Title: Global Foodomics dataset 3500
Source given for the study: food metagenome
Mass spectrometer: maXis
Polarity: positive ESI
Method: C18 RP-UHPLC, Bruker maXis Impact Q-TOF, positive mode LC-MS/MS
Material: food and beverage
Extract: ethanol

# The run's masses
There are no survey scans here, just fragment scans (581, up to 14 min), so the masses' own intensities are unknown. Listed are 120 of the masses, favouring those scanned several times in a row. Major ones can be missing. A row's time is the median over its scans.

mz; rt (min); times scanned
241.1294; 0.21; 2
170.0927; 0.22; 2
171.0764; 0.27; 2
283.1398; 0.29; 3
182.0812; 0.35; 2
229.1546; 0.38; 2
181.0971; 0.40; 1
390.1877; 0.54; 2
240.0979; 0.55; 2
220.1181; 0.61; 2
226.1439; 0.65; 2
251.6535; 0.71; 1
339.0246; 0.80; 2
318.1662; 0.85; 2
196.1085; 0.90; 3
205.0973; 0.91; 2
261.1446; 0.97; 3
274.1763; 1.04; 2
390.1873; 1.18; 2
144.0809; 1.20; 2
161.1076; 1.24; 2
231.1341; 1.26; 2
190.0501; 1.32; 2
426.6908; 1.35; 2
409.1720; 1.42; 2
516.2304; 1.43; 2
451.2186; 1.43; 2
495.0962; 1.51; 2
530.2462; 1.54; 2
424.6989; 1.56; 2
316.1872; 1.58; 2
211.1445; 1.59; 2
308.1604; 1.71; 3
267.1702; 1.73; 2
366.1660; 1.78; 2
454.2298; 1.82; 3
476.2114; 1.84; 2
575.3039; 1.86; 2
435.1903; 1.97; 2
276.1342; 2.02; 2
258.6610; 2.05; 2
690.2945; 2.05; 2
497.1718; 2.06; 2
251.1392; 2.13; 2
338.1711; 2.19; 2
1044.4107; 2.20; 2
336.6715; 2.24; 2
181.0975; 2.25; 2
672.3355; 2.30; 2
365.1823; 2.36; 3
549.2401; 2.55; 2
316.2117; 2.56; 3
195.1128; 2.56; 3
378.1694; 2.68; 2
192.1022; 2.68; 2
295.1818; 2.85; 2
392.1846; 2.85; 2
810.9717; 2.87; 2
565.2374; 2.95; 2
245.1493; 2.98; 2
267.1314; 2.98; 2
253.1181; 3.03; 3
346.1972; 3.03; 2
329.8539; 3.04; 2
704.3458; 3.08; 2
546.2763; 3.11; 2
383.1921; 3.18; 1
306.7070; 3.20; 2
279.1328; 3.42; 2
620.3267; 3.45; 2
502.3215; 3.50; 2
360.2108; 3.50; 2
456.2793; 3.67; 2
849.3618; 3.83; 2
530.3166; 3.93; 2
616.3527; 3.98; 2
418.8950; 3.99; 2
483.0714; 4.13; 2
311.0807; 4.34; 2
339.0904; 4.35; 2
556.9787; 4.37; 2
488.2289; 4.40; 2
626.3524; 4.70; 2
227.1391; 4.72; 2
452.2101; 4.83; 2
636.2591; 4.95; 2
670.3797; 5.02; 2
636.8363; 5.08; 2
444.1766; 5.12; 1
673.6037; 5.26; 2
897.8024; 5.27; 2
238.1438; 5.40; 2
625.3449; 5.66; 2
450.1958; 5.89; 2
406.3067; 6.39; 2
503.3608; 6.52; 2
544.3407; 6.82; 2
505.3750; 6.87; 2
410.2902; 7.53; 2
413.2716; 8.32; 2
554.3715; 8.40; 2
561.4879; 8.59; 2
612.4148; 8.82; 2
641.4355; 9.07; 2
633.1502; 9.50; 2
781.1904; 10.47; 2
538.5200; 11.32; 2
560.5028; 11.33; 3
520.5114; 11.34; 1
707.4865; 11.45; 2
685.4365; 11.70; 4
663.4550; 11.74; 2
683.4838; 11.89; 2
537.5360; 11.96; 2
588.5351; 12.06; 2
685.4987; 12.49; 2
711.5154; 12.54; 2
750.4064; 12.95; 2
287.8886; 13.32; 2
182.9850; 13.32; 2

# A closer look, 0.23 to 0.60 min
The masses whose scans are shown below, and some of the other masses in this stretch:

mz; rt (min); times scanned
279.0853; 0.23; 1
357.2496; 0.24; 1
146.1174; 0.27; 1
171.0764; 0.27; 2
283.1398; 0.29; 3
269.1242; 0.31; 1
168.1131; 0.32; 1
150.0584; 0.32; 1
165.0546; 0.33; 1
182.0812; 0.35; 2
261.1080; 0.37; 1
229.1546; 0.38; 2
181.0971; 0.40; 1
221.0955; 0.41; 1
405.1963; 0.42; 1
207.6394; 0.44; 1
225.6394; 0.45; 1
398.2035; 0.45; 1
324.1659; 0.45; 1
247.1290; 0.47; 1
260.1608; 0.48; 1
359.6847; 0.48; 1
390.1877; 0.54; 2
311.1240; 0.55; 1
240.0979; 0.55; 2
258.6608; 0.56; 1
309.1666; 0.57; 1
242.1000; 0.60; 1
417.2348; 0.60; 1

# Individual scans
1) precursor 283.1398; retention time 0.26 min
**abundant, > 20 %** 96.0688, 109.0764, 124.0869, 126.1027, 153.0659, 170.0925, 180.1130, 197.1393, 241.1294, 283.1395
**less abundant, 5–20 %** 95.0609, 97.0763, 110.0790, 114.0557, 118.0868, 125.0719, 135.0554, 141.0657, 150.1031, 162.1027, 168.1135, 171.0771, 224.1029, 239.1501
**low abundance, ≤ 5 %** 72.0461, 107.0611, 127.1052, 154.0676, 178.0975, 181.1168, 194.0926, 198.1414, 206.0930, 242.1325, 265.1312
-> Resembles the [M+H]+ spectrum of Anserine (Cn1cncc1CC(N=C(O)CCN)C(=O)O, m/z 241.1295); the precursor differs by +C2H2O. That gives C12H18N4O4 ([M+H]+). The scaffold is a hypothesis.
Peaks: m/z 95.0609 C5H7N2+; m/z 97.0763 C5H9N2+; m/z 107.0611 C6H7N2+; m/z 109.0764 C6H9N2+; m/z 114.0557 C5H8NO2+; m/z 124.0869 C6H10N3+; m/z 125.0719 C6H9N2O+; m/z 126.1027 C6H12N3+; m/z 135.0554 C7H7N2O+; m/z 150.1031 C8H12N3+; m/z 153.0659 C7H9N2O2+; m/z 168.1135 C8H14N3O+; m/z 170.0925 C7H12N3O2+; m/z 178.0975 C9H12N3O+; m/z 180.1130 C9H14N3O+; m/z 194.0926 C9H12N3O2+ (loss of C3H7NO2); m/z 197.1393 C9H17N4O+ (loss of C3H2O3); m/z 224.1029 C10H14N3O3+ (loss of C2H5NO); m/z 239.1501 C11H19N4O2+ (loss of CO2); m/z 241.1294 C10H17N4O3+ (loss of C2H2O); m/z 283.1395 C12H19N4O4+ (precursor)

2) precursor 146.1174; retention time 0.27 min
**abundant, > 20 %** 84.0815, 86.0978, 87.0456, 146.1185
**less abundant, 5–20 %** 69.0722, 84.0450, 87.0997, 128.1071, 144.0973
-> The ion is C7H16NO2+. This scan alone may not settle the call.

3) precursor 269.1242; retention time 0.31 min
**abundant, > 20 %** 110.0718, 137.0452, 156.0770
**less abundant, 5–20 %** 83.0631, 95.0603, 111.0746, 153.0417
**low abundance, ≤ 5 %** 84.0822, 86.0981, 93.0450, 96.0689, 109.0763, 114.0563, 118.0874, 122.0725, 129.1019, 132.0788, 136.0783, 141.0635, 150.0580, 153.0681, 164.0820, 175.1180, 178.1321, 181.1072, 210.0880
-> [M+H]+ of C11H16N4O4; a weak lead is N-Acetyl-L-carnosine, CC(=O)NCCC(=O)NC(Cc1cnc[nH]1)C(=O)O or something close to it. Estimated probability 0.59. Class: Peptidomimetics.
Peaks: m/z 95.0603 C5H7N2+; m/z 110.0718 C5H8N3+; m/z 137.0452 C5H5N4O+; m/z 153.0417 C5H5N4O2+; m/z 156.0770 C6H10N3O2+; m/z 164.0820 C8H10N3O+
Chance of each structure for C11H16N4O4 [M+H]+: N-Acetyl-L-carnosine, CC(=O)NCCC(=O)NC(Cc1cnc[nH]1)C(=O)O, p=0.44; other, p=0.56

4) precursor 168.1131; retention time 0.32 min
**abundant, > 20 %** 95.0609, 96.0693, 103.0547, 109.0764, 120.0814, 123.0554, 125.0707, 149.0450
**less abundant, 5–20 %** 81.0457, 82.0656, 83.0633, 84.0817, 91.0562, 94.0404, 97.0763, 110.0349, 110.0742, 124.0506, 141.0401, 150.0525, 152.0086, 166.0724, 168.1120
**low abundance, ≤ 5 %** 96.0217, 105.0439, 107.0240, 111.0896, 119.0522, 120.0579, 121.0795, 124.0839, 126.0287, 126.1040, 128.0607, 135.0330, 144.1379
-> The ion is C8H14N3O+. Estimated probability 0.93.
Peaks: m/z 81.0457 C4H5N2+ (loss of C4H9NO); m/z 82.0656 C5H8N+ (loss of C3H6N2O); m/z 84.0817 C5H10N+ (loss of C3H4N2O); m/z 94.0404 C4H4N3+ (loss of C4H10O); m/z 95.0609 C5H7N2+ (loss of C3H7NO); m/z 97.0763 C5H9N2+ (loss of C3H5NO); m/z 109.0764 C6H9N2+ (loss of C2H5NO); m/z 110.0349 C4H4N3O+ (loss of C4H10); m/z 123.0554 C6H7N2O+ (loss of C2H7N); m/z 124.0506 C5H6N3O+ (loss of C3H8); m/z 125.0707 C6H9N2O+ (loss of C2H5N); m/z 168.1120 C8H14N3O+ (precursor)
Chance of each structure for C8H13N3O [M+H]+: CC(=O)N(C)CCc1c[nH]cn1 (in silico), p=0.14; other, p=0.86

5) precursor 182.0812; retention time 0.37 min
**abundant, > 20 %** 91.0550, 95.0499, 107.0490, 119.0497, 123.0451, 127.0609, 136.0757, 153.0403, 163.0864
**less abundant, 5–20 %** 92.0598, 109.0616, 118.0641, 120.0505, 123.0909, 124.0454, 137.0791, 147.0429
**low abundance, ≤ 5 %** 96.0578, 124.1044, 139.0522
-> [M+H]+ of C9H11NO3, probably Tyrosine, NC(Cc1ccc(O)cc1)C(=O)O. Estimated probability 0.86. Class: Carboxylic acids and derivatives.
Peaks: m/z 91.0550 C7H7+ benzyl/tropylium; m/z 95.0499 C6H7O+ (piece *c1ccc(O)cc1); m/z 107.0490 C7H7O+ hydroxybenzyl; m/z 119.0497 C8H7O+ (loss of CH5NO2); m/z 123.0451 C7H7O2+ (loss of C2H5NO); m/z 136.0757 C8H10NO+ tyrosine immonium
Chance of each structure for C9H11NO3 [M+H]+: Tyrosine, NC(Cc1ccc(O)cc1)C(=O)O, p=0.86; other, p=0.14

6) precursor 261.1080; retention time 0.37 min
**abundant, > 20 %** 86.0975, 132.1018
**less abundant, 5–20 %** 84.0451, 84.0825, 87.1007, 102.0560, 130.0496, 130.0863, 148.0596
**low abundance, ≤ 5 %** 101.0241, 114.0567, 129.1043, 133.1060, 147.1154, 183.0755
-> Best ion formula, uncertain: C10H17N2O6+. This spectrum alone may not be enough to confirm it. Estimated probability 0.77.
Peaks: m/z 84.0451 C4H6NO+; m/z 86.0975 C5H12N+; m/z 102.0560 C4H8NO2+; m/z 130.0496 C5H8NO3+; m/z 130.0863 C6H12NO2+; m/z 132.1018 C6H14NO2+

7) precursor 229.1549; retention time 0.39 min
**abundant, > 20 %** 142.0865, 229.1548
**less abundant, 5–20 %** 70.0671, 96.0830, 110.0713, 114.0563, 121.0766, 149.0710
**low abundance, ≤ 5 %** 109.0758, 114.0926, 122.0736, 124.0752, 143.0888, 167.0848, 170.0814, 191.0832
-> [M]+ of C11H21N2O3; best candidate, uncertain: Tmap, CC(C(=O)N1CCCC1C(=O)[O-])[N+](C)(C)C. Estimated probability 0.65.
Peaks: m/z 121.0766 C7H9N2+; m/z 124.0752 C7H10NO+; m/z 142.0865 C7H12NO2+ (loss of C4H9NO); m/z 149.0710 C8H9N2O+; m/z 229.1548 C11H21N2O3+ (precursor)
Chance of each structure: Tmap, CC(C(=O)N1CCCC1C(=O)[O-])[N+](C)(C)C as [M]+, p=0.65; C[N+](C)(C)CCC(=O)N1CCCC1C(=O)O as [M]+ (in silico), p=0.03; other, p=0.32

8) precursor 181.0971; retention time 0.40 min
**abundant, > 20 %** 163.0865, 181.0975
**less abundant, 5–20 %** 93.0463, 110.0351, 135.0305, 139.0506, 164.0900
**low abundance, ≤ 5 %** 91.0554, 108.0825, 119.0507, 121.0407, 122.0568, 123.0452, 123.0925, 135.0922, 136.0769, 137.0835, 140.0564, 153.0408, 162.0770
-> The ion is C9H13N2O2+. This scan alone may not settle the call. Estimated probability 0.98.
Peaks: m/z 121.0407 C6H5N2O+ (loss of C3H8O); m/z 123.0925 C7H11N2+ (loss of C2H2O2); m/z 135.0922 C8H11N2+ (loss of CH2O2); m/z 136.0769 C8H10NO+ (loss of CH3NO); m/z 139.0506 C6H7N2O2+ (loss of C3H6); m/z 163.0865 C9H11N2O+ (loss of H2O); m/z 181.0975 C9H13N2O2+ (precursor)

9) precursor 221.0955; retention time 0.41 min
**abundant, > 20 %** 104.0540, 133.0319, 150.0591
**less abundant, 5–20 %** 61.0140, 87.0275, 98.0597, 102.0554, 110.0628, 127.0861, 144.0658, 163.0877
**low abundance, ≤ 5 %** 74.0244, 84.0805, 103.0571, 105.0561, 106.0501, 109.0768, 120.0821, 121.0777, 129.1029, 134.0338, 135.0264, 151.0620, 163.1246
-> C8H17N2O3S+; most likely C8H16N2O3S as [M+H]+. No structure assigned. Estimated probability 0.98.
Peaks: m/z 87.0275 C4H7S+; m/z 98.0597 C5H8NO+; m/z 102.0554 C4H8NO2+; m/z 104.0540 C4H10NS+; m/z 127.0861 C6H11N2O+ (loss of C2H6O2S); m/z 133.0319 C5H9O2S+ (loss of C3H8N2O); m/z 144.0658 C6H10NO3+ (loss of C2H7NS); m/z 150.0591 C5H12NO2S+ (loss of C3H5NO)
Chance of each structure for C8H16N2O3S [M+H]+: Alanyl-methionine, CSCCC(NC(=O)C(C)N)C(=O)O, p=0.27; 2-(3-aminopropanoylamino)-4-methylsulfanylbutanoic acid, CSCCC(NC(=O)CCN)C(=O)O, p=0.19; other, p=0.54

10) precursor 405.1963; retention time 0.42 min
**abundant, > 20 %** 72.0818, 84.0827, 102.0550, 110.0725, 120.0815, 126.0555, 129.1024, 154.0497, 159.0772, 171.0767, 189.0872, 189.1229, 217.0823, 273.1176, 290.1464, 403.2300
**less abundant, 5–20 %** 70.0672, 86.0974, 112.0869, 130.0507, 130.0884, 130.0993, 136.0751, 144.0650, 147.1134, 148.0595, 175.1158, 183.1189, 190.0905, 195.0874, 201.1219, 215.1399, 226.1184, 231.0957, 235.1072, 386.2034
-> Fragments with one fitting formula: 171.0767 C7H11N2O3+, 159.0772 C6H11N2O3+, 147.1134 C6H15N2O2+, 130.0507 C5H8NO3+, 126.0555 C6H8NO2+, 120.0815 C8H10N+, 112.0869 C5H10N3+, 102.0550 C4H8NO2+. Commonly read as 120.0815 (phenylalanine immonium), though other structures fit.

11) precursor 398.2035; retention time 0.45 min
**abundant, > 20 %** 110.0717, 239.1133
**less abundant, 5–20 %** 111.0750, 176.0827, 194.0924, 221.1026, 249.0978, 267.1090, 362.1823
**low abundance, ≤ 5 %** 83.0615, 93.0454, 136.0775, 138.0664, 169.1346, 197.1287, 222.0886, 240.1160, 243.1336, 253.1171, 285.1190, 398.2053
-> [M+H]+ of C17H27N5O6; a weak lead is CC(C)CC(NC(=O)C(CCC(=O)O)NC(=O)C(N)Cc1cnc[nH]1)C(=O)O or something close to it. Estimated probability 0.52. Class: Polypeptides.
Peaks: m/z 110.0717 C5H8N3+; m/z 138.0664 C6H8N3O+; m/z 176.0827 C9H10N3O+; m/z 194.0924 C9H12N3O2+; m/z 197.1287 C10H17N2O2+; m/z 221.1026 C9H17O6+; m/z 243.1336 C11H19N2O4+; m/z 249.0978 C11H13N4O3+; m/z 267.1090 C11H15N4O4+; m/z 362.1823 C17H24N5O4+ (loss of 2 H2O); m/z 398.2053 C17H28N5O6+ (precursor)

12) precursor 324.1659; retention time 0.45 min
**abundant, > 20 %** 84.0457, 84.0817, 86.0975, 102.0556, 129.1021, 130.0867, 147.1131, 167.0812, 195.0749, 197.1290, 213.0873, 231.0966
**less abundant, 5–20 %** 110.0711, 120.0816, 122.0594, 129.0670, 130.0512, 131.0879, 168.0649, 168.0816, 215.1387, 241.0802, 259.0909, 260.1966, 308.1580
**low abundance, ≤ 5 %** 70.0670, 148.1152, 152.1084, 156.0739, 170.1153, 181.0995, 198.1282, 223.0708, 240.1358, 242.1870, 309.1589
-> Fragments with one fitting formula: 147.1131 C6H15N2O2+, 130.0867 C6H12NO2+, 120.0816 C8H10N+, 110.0711 C5H8N3+, 102.0556 C4H8NO2+.

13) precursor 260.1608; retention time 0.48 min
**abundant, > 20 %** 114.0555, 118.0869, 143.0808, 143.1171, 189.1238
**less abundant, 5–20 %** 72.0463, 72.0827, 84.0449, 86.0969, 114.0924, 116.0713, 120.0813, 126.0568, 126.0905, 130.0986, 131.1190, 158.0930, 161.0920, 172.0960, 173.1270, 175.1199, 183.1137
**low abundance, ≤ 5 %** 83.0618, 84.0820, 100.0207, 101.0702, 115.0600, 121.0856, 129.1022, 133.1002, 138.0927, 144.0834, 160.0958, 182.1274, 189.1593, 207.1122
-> Best ion formula, uncertain: C11H22N3O4+. Estimated probability 0.63.
Peaks: m/z 84.0449 C4H6NO+; m/z 86.0969 C5H12N+; m/z 114.0555 C5H8NO2+; m/z 114.0924 C6H12NO+; m/z 116.0713 C5H10NO2+; m/z 118.0869 C5H12NO2+; m/z 120.0813 C8H10N+; m/z 130.0986 C5H12N3O+; m/z 131.1190 C6H15N2O+; m/z 158.0930 C6H12N3O2+; m/z 161.0920 C6H13N2O3+ (loss of C5H9NO); m/z 183.1137 C9H15N2O2+ (loss of C2H7NO2); m/z 189.1238 C8H17N2O3+ (loss of C3H5NO)
Chance of each structure for C11H21N3O4 [M+H]+: Ala-Ala-Val, CC(N)C(=O)NC(C)C(=O)NC(C(=O)O)C(C)C, p=0.06; CCCC(NC(=O)C(C)NC(=O)CNC)C(=O)O, p=0.04; other, p=0.90

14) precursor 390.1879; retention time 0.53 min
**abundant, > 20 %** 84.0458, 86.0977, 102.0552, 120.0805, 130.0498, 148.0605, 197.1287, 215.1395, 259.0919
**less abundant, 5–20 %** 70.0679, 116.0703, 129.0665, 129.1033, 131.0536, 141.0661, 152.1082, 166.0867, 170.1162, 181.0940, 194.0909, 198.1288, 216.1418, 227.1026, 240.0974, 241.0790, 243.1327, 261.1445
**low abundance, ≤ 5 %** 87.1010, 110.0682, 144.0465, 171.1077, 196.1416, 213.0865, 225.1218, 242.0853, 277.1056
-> [M+H]+ of C16H27N3O8; a weak lead is Glu-Leu-Glu, CC(C)CC(NC(=O)C(N)CCC(=O)O)C(=O)NC(CCC(=O)O)C(=O)O or something close to it. Estimated probability 0.60. Class: Polypeptides.
Peaks: m/z 102.0552 C4H8NO2+; m/z 116.0703 C5H10NO2+; m/z 120.0805 C8H10N+; m/z 129.0665 C5H9N2O2+; m/z 130.0498 C5H8NO3+; m/z 141.0661 C6H9N2O2+; m/z 148.0605 C5H10NO4+; m/z 152.1082 C9H14NO+; m/z 166.0867 C9H12NO2+; m/z 197.1287 C10H17N2O2+; m/z 198.1288 C14H16N+; m/z 215.1395 C10H19N2O3+; m/z 227.1026 C10H15N2O4+; m/z 261.1445 C11H21N2O5+

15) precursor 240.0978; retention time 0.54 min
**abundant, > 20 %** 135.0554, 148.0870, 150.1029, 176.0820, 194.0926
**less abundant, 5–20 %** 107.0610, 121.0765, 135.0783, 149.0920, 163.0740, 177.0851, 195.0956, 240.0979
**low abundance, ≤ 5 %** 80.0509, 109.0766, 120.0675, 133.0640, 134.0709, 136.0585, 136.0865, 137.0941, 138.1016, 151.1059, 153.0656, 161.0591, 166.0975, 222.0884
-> C10H14N3O4+; most likely C10H13N3O4 as [M+H]+. No structure assigned. Estimated probability 0.95. Class: Carboxylic acids and derivatives.
Peaks: m/z 107.0610 C6H7N2+; m/z 109.0766 C6H9N2+; m/z 121.0765 C7H9N2+; m/z 135.0554 C7H7N2O+; m/z 148.0870 C8H10N3+ (loss of C2H4O4); m/z 150.1029 C8H12N3+ (loss of C2H2O4); m/z 163.0740 C8H9N3O+•; m/z 176.0820 C9H10N3O+ (loss of CH2O2 + H2O); m/z 194.0926 C9H12N3O2+ (loss of CH2O2); m/z 240.0979 C10H14N3O4+ (precursor)

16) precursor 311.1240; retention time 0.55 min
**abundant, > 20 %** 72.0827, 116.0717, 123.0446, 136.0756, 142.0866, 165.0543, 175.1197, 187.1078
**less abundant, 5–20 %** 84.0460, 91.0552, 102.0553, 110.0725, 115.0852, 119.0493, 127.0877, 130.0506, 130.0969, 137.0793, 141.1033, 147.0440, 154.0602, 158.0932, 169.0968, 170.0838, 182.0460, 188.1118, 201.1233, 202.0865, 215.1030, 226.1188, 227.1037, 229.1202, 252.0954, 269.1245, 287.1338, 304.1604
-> [M+H]+ of C14H18N2O6; a weak lead is Glutamyltyrosine, NC(CCC(=O)NC(Cc1ccc(O)cc1)C(=O)O)C(=O)O or something close to it. Estimated probability 0.58. Class: Carboxylic acids and derivatives.
Peaks: m/z 91.0552 C7H7+; m/z 102.0553 C4H8NO2+; m/z 116.0717 C5H10NO2+; m/z 119.0493 C8H7O+; m/z 123.0446 C7H7O2+; m/z 127.0877 C6H11N2O+; m/z 130.0506 C5H8NO3+; m/z 136.0756 C8H10NO+; m/z 141.1033 C7H13N2O+; m/z 142.0866 C7H12NO2+; m/z 147.0440 C9H7O2+; m/z 165.0543 C9H9O3+; m/z 169.0968 C8H13N2O2+; m/z 182.0460 C8H8NO4+; m/z 187.1078 C8H15N2O3+; m/z 202.0865 C12H12NO2+; m/z 215.1030 C9H15N2O4+ (loss of C5H4O2); m/z 227.1037 C10H15N2O4+ (loss of C4H4O2)
Chance of each structure for C14H18N2O6 [M+H]+: Glutamyltyrosine, NC(CCC(=O)NC(Cc1ccc(O)cc1)C(=O)O)C(=O)O, p=0.45; alpha-Glutamyl-Tyrosine, NC(CCC(=O)O)C(=O)NC(Cc1ccc(O)cc1)C(=O)O, p=0.07; tyrosylglutamic acid, NC(Cc1ccc(O)cc1)C(=O)NC(CCC(=O)O)C(=O)O, p=0.05; other, p=0.43

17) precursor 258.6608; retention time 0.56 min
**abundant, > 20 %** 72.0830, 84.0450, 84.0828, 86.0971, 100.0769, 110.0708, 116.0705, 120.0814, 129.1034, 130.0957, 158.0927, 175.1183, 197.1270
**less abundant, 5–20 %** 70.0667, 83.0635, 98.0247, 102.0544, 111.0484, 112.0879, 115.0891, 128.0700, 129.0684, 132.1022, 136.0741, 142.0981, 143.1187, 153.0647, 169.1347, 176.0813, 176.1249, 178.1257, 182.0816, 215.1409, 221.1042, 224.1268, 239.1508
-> No confident match or formula.

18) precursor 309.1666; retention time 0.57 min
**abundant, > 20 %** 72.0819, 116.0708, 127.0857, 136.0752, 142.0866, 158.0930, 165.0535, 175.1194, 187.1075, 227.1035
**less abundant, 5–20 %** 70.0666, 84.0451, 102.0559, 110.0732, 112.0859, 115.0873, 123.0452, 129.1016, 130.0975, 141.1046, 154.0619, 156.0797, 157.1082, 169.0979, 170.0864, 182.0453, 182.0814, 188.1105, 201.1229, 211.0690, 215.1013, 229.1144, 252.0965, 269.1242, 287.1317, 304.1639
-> Fragments with one fitting formula: 158.0930 C6H12N3O2+, 157.1082 C6H13N4O+, 142.0866 C7H12NO2+, 130.0975 C5H12N3O+, 116.0708 C5H10NO2+, 115.0873 C5H11N2O+, 84.0451 C4H6NO+. Commonly read as 84.0451 (glutamate or glutamine fragment), though other structures fit.

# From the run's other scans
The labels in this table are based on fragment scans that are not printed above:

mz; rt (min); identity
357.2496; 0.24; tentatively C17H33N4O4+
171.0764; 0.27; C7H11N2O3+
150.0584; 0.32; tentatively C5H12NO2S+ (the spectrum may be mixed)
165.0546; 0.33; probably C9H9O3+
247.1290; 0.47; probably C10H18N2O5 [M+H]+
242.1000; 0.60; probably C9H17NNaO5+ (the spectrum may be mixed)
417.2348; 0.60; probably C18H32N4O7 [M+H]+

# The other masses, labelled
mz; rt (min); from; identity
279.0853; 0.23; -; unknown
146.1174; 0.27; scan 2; probably C7H16NO2+
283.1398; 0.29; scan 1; probably C12H18N4O4 [M+H]+
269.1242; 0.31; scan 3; tentatively N-Acetyl-L-carnosine or an isomer, C11H16N4O4 [M+H]+
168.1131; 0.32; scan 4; C8H14N3O+
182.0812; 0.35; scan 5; likely Tyrosine, C9H11NO3 [M+H]+
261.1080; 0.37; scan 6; tentatively C10H17N2O6+
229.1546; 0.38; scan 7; tentatively Tmap, C11H21N2O3 [M]+
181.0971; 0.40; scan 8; probably C9H13N2O2+
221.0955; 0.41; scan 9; probably C8H16N2O3S [M+H]+
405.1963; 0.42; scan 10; unknown
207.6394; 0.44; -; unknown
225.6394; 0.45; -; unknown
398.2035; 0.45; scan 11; tentatively CC(C)CC(NC(=O)C(CCC(=O)O)NC(=O)C(N)Cc1cnc[nH]1)C(=O)O or an isomer, C17H27N5O6 [M+H]+
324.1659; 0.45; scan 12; unknown
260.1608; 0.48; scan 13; tentatively C11H22N3O4+
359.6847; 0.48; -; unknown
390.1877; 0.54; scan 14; tentatively Glu-Leu-Glu or an isomer, C16H27N3O8 [M+H]+
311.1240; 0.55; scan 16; tentatively Glutamyltyrosine or an isomer, C14H18N2O6 [M+H]+
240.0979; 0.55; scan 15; probably C10H13N3O4 [M+H]+
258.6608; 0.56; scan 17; unknown
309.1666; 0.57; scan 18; unknown